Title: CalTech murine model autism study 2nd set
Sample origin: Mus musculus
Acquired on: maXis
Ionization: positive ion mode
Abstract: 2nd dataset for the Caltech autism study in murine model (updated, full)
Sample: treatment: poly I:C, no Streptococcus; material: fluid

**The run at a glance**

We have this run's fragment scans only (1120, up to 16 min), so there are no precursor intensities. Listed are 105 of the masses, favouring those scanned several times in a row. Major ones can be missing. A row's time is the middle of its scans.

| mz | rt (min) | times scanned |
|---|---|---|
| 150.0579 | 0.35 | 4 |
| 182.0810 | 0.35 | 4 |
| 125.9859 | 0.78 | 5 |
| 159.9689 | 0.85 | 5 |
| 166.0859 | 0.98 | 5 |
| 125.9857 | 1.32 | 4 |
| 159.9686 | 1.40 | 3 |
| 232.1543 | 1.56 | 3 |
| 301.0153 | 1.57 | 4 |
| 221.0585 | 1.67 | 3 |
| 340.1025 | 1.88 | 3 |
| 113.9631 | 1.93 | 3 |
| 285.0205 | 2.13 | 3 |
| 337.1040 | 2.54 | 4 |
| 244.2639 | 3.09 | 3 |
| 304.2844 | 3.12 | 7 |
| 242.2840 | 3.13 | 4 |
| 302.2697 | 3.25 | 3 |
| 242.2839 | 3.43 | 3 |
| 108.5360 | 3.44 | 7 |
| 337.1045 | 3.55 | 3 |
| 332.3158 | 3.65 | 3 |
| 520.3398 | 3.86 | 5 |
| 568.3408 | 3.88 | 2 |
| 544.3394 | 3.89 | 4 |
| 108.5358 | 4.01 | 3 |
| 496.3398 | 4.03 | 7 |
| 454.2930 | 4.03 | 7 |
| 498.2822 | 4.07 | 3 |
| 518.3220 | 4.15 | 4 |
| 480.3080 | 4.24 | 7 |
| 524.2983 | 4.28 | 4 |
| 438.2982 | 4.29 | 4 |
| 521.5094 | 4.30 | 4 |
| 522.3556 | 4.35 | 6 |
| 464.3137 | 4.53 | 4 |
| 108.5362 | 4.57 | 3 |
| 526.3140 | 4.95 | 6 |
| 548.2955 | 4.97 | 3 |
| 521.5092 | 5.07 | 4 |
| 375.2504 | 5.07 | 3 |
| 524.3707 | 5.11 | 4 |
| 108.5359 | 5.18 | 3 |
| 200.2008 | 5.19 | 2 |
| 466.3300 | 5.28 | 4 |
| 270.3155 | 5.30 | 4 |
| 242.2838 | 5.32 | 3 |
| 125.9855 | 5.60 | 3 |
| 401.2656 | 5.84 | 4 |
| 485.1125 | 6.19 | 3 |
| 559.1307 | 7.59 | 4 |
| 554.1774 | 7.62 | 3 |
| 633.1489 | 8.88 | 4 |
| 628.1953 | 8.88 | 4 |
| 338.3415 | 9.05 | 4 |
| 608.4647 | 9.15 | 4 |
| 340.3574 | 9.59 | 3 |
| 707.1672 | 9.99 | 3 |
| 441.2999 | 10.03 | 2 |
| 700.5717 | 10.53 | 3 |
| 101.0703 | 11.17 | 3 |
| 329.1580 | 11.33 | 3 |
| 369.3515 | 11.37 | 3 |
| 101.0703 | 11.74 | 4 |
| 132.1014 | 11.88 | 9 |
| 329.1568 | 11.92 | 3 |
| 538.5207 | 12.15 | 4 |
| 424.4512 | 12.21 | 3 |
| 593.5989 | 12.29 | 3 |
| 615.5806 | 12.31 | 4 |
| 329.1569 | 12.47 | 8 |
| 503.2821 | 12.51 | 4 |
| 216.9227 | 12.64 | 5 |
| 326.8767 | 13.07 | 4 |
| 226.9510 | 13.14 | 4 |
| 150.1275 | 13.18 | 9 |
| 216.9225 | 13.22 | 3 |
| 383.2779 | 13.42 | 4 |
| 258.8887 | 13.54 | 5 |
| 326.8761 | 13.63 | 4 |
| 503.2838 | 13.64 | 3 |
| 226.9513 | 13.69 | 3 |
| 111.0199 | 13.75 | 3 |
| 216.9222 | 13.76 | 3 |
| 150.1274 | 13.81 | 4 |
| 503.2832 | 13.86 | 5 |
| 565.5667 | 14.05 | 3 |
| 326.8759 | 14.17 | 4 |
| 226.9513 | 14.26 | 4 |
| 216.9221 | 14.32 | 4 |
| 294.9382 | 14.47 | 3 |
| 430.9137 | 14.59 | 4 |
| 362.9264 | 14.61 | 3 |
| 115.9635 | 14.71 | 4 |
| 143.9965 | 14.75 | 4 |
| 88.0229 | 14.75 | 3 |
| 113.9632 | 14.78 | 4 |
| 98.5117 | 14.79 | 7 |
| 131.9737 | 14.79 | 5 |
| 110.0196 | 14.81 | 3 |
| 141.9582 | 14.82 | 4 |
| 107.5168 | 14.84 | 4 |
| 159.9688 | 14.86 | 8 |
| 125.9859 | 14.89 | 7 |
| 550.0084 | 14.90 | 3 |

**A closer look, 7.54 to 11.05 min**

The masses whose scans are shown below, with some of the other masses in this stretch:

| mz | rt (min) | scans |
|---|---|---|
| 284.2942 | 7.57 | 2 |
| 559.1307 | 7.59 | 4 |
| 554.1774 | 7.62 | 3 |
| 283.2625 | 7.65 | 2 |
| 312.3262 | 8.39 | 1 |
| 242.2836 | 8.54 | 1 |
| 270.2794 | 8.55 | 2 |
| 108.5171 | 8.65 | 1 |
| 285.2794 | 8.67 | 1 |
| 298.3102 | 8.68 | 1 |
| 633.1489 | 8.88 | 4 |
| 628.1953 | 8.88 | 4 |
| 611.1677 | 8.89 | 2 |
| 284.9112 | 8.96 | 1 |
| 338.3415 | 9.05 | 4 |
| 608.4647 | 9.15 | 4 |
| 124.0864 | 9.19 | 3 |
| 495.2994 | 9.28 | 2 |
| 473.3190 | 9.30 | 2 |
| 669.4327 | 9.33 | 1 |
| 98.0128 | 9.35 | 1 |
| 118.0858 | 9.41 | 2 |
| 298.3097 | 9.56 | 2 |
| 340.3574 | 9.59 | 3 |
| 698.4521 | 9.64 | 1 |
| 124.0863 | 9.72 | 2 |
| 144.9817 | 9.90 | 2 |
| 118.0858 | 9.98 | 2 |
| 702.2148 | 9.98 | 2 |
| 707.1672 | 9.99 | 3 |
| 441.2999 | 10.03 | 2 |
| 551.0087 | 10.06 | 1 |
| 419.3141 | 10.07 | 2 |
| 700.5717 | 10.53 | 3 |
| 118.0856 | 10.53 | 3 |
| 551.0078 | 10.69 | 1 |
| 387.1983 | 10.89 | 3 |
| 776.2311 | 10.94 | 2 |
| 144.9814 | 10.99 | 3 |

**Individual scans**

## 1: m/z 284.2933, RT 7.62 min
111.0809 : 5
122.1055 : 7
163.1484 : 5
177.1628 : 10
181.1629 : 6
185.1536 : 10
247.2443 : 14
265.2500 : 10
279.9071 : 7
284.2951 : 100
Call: Best ion formula, uncertain: C18H38NO+. A better scan would help confirm this.

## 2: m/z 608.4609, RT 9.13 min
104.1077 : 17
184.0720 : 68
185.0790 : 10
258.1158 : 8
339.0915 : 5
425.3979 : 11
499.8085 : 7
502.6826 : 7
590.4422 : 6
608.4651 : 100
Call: Ion C32H67NO7P+, likely [M+H]+ of C32H66NO7P; structure open. A better scan would help confirm this.
Peaks:
- 104.1077 C5H14NO+
- 425.3979 C27H53O3+ (C5H14NO4P lost)
- 608.4651 C32H67NO7P+ precursor

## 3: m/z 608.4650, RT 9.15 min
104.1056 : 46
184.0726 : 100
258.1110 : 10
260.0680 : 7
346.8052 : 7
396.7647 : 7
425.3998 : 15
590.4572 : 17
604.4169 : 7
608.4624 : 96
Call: Tentatively the lipid LPC 24:0 (C32H66NO7P, [M+H]+).
Peaks:
- 184.0726 C5H15NO4P+
- 425.3998 C27H53O3+ (C5H14NO4P lost)
- 590.4572 C32H65NO6P+ (H2O lost)
- 608.4624 C32H67NO7P+ precursor

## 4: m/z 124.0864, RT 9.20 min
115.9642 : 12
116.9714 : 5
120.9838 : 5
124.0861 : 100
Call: Best ion formula, uncertain: C6H10N3+.

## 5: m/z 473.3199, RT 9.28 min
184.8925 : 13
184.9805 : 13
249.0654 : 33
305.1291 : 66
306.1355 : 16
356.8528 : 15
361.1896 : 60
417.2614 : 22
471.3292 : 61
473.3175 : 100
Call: The ion is C29H46O3P+. A better scan would help confirm this.

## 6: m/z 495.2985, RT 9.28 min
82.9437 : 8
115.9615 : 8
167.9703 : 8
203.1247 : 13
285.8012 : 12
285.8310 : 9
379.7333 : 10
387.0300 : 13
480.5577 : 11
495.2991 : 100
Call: Best ion formula, uncertain: C29H45NaO3P+. Another ion of the same compound would help confirm this.

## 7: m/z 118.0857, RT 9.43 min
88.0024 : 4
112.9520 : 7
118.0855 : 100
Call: The ion is C5H12NO2+.

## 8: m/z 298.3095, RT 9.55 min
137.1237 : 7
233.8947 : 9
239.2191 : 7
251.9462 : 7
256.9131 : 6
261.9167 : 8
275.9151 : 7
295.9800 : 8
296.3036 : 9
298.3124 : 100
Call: Best ion formula, uncertain: C19H40NO+. A better scan would help confirm this.

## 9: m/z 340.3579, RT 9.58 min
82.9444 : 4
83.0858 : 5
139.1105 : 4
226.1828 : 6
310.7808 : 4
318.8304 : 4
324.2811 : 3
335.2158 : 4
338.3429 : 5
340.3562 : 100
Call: Best ion formula, uncertain: C22H46NO+. A better scan would help confirm this.

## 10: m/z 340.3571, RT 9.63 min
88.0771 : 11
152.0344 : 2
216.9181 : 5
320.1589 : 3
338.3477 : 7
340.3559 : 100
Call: Best ion formula, uncertain: C22H46NO+. A better scan would help confirm this.

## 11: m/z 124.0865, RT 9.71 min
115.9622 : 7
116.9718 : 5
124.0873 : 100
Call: The ion is C6H10N3+. A better scan would help confirm this.

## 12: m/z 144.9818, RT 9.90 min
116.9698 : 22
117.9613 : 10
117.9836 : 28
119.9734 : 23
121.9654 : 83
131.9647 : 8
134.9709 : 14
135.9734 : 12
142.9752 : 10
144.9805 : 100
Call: Likely inorganic or metal-containing ion.

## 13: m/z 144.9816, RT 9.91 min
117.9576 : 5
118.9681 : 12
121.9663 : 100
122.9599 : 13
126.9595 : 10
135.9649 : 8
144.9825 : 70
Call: Likely inorganic or metal-containing ion. A better scan would help confirm this.

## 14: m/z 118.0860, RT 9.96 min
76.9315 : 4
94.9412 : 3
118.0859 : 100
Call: Best ion formula, uncertain: C5H12NO2+. A better scan would help confirm this.

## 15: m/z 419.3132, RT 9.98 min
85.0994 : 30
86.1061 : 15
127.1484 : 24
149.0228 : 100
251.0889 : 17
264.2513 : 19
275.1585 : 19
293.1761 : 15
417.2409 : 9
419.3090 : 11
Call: Best ion formula, uncertain: C26H43O4+. A better scan would help confirm this.
Candidates for C26H42O4 [M+H]+, with the chance of each:
- 0.08 Diisononyl phthalate, CC(C)CCCCCCOC(=O)c1ccccc1C(=O)OCCCCCCC(C)C
- 0.03 Octyl decyl phthalate, CCCCCCCCCCOC(=O)c1ccccc1C(=O)OCCCCCCCC
- 0.03 Di(2,6-dimethyl-4-heptyl) phthalate, CC(C)CC(CC(C)C)OC(=O)c1ccccc1C(=O)OC(CC(C)C)CC(C)C
- 0.03 Bis(3,5,5-trimethylhexyl) phthalate, CC(CCOC(=O)c1ccccc1C(=O)OCCC(C)CC(C)(C)C)CC(C)(C)C
- 0.03 Dinonyl phthalate, CCCCCCCCCOC(=O)c1ccccc1C(=O)OCCCCCCCCC
- 0.80 not listed
Peaks:
- 127.1484 C9H19+
- 149.0228 C8H5O3+
- 293.1761 C17H25O4+ (C9H18 lost)

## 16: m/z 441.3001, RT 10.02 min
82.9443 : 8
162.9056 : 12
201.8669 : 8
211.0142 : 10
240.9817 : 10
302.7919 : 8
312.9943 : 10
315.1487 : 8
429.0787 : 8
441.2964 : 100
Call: Best ion formula, uncertain: C26H42NaO4+. Another ion of the same compound would help confirm this.

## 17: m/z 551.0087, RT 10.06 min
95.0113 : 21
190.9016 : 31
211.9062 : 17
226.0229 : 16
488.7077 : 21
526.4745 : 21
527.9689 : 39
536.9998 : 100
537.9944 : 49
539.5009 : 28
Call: Not annotated.

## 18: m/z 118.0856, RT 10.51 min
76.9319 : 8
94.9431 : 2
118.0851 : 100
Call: Best ion formula, uncertain: C5H12NO2+. A better scan would help confirm this.

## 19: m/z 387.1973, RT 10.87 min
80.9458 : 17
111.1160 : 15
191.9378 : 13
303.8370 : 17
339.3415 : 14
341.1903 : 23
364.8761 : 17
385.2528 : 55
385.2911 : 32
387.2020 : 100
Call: Mass differences fit CH2O2 to 341.1903.

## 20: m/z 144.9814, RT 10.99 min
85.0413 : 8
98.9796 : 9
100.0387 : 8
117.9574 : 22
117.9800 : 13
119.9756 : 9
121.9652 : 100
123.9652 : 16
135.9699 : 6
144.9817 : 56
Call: Best ion formula, uncertain: C2H7ClO3P+. A better scan would help confirm this. Much of the strong signal is not assigned to this ion.

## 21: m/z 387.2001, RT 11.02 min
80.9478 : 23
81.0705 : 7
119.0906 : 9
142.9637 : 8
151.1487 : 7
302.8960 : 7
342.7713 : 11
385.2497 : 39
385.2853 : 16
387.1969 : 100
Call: No annotation.

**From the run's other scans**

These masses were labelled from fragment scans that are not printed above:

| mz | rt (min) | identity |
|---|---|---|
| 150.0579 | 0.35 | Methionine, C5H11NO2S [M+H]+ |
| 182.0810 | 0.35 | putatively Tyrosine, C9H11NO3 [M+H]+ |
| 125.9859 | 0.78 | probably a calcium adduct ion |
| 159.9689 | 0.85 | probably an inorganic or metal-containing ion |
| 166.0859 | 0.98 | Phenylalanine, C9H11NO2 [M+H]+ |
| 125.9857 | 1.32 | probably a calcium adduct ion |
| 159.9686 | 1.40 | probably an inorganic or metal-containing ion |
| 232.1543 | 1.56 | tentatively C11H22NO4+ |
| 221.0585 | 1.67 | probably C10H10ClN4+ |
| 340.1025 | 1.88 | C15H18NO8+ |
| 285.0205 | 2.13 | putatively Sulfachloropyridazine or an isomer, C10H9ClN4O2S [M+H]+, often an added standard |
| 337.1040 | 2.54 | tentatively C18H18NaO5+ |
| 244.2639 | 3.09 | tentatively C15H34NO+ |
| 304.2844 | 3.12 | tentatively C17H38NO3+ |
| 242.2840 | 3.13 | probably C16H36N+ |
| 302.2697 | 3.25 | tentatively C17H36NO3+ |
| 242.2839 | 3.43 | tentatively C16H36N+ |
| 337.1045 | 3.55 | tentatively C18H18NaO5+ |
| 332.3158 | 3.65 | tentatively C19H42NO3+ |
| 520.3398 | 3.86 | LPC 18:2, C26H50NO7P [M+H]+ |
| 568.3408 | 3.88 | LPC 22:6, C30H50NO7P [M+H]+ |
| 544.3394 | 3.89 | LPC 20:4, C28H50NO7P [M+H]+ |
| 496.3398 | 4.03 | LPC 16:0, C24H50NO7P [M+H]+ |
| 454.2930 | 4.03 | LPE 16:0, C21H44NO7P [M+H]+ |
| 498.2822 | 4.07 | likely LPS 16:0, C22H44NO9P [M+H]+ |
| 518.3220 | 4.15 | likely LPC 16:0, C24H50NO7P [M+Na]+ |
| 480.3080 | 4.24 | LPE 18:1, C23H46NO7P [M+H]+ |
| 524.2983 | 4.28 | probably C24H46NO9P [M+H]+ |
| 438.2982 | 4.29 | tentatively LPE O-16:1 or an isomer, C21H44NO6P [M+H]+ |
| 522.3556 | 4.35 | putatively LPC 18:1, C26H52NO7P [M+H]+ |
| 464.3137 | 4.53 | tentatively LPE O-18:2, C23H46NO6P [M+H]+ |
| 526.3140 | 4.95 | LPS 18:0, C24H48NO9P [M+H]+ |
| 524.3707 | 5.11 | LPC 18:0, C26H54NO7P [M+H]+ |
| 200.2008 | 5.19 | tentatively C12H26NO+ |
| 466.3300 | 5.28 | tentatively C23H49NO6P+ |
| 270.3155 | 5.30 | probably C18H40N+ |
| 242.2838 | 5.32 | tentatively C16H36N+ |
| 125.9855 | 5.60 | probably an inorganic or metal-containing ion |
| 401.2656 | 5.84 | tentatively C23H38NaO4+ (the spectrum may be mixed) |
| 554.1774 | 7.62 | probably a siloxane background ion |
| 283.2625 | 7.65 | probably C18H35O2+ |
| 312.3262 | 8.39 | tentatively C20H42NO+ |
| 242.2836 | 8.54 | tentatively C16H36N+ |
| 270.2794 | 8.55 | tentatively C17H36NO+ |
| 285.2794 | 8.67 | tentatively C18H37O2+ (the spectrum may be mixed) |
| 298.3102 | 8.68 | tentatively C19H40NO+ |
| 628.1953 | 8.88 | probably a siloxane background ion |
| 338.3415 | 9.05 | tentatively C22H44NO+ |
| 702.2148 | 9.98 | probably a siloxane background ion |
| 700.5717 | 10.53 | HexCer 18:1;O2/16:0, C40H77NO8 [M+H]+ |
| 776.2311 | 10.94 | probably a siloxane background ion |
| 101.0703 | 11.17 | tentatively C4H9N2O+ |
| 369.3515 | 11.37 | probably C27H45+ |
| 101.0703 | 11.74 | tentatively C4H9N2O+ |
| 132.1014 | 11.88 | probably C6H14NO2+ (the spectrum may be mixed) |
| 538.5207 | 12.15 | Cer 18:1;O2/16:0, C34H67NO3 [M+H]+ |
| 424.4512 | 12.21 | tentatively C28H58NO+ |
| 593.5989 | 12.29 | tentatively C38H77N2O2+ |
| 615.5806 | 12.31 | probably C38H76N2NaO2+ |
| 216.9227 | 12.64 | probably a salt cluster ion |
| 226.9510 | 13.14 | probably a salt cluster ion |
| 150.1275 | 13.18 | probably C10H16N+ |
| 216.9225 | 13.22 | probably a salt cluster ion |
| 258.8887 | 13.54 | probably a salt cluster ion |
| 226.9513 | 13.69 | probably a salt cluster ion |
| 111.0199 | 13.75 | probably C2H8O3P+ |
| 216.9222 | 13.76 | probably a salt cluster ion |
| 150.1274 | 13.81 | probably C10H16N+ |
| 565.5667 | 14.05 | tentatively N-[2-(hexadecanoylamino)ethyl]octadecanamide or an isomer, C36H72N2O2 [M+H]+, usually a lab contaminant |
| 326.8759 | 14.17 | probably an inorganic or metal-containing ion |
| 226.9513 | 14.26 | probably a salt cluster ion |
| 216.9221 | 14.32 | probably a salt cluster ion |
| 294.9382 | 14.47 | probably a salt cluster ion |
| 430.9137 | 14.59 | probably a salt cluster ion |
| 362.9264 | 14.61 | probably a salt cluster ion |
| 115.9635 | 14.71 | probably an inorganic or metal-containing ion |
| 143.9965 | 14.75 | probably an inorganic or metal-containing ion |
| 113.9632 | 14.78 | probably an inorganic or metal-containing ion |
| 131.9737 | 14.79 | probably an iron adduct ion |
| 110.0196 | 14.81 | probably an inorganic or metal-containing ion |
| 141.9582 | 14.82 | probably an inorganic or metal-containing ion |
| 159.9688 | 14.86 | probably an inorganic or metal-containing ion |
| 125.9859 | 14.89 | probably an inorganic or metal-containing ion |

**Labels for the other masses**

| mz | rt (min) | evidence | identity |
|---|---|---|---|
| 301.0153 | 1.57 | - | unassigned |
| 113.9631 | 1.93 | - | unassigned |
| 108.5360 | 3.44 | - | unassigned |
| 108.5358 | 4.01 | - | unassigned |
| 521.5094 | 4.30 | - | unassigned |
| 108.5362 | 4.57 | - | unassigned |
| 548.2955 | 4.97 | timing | probably [M+Na]+ of the molecule that gives 526.3140 (LPS 18:0) |
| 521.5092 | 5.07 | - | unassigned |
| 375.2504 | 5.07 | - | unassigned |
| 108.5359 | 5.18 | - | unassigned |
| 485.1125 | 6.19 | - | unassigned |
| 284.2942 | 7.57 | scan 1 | tentatively C18H38NO+ |
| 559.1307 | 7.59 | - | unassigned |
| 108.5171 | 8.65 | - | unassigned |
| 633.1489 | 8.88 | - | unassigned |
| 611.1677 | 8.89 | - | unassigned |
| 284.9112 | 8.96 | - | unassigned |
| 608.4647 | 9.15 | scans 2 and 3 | tentatively LPC 24:0, C32H66NO7P [M+H]+ |
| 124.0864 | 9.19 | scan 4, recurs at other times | tentatively C6H10N3+ (perhaps background, or a peak's tail) |
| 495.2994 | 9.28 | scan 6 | tentatively C29H45NaO3P+ |
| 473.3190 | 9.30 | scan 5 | probably C29H46O3P+ |
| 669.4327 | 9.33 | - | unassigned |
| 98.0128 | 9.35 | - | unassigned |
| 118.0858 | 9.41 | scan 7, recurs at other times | probably C5H12NO2+ (perhaps background, or a peak's tail) |
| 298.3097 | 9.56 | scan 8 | tentatively C19H40NO+ |
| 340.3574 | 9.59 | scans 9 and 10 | tentatively C22H46NO+ |
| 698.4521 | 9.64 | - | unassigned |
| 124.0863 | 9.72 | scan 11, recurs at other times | probably C6H10N3+ (perhaps background, or a peak's tail) |
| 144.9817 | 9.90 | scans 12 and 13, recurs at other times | probably an inorganic or metal-containing ion (perhaps background, or a peak's tail) |
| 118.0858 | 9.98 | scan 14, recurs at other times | tentatively C5H12NO2+ (perhaps background, or a peak's tail) |
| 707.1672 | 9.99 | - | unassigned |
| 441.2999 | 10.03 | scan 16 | tentatively C26H42NaO4+ |
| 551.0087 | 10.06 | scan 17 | unassigned |
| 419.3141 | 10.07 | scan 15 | tentatively C26H43O4+ |
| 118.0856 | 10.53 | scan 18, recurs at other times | tentatively C5H12NO2+ (perhaps background, or a peak's tail) |
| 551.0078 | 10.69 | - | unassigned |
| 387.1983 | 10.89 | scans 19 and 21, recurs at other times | unassigned (perhaps background, or a peak's tail) |
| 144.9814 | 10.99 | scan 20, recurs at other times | tentatively C2H7ClO3P+ (the spectrum may be mixed) (perhaps background, or a peak's tail) |
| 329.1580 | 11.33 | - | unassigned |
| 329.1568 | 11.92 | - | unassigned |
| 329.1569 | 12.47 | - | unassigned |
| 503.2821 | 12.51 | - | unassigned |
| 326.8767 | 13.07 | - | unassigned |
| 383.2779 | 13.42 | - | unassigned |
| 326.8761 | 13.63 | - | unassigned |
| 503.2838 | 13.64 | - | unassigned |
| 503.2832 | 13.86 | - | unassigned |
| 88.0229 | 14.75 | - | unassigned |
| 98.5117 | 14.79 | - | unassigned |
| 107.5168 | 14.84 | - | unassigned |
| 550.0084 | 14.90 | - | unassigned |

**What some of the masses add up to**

- At 4.95 min, 2 masses probably come from one molecule, LPS 18:0 (C24H48NO9P): 526.3140 [M+H]+ and 548.2955 [M+Na]+.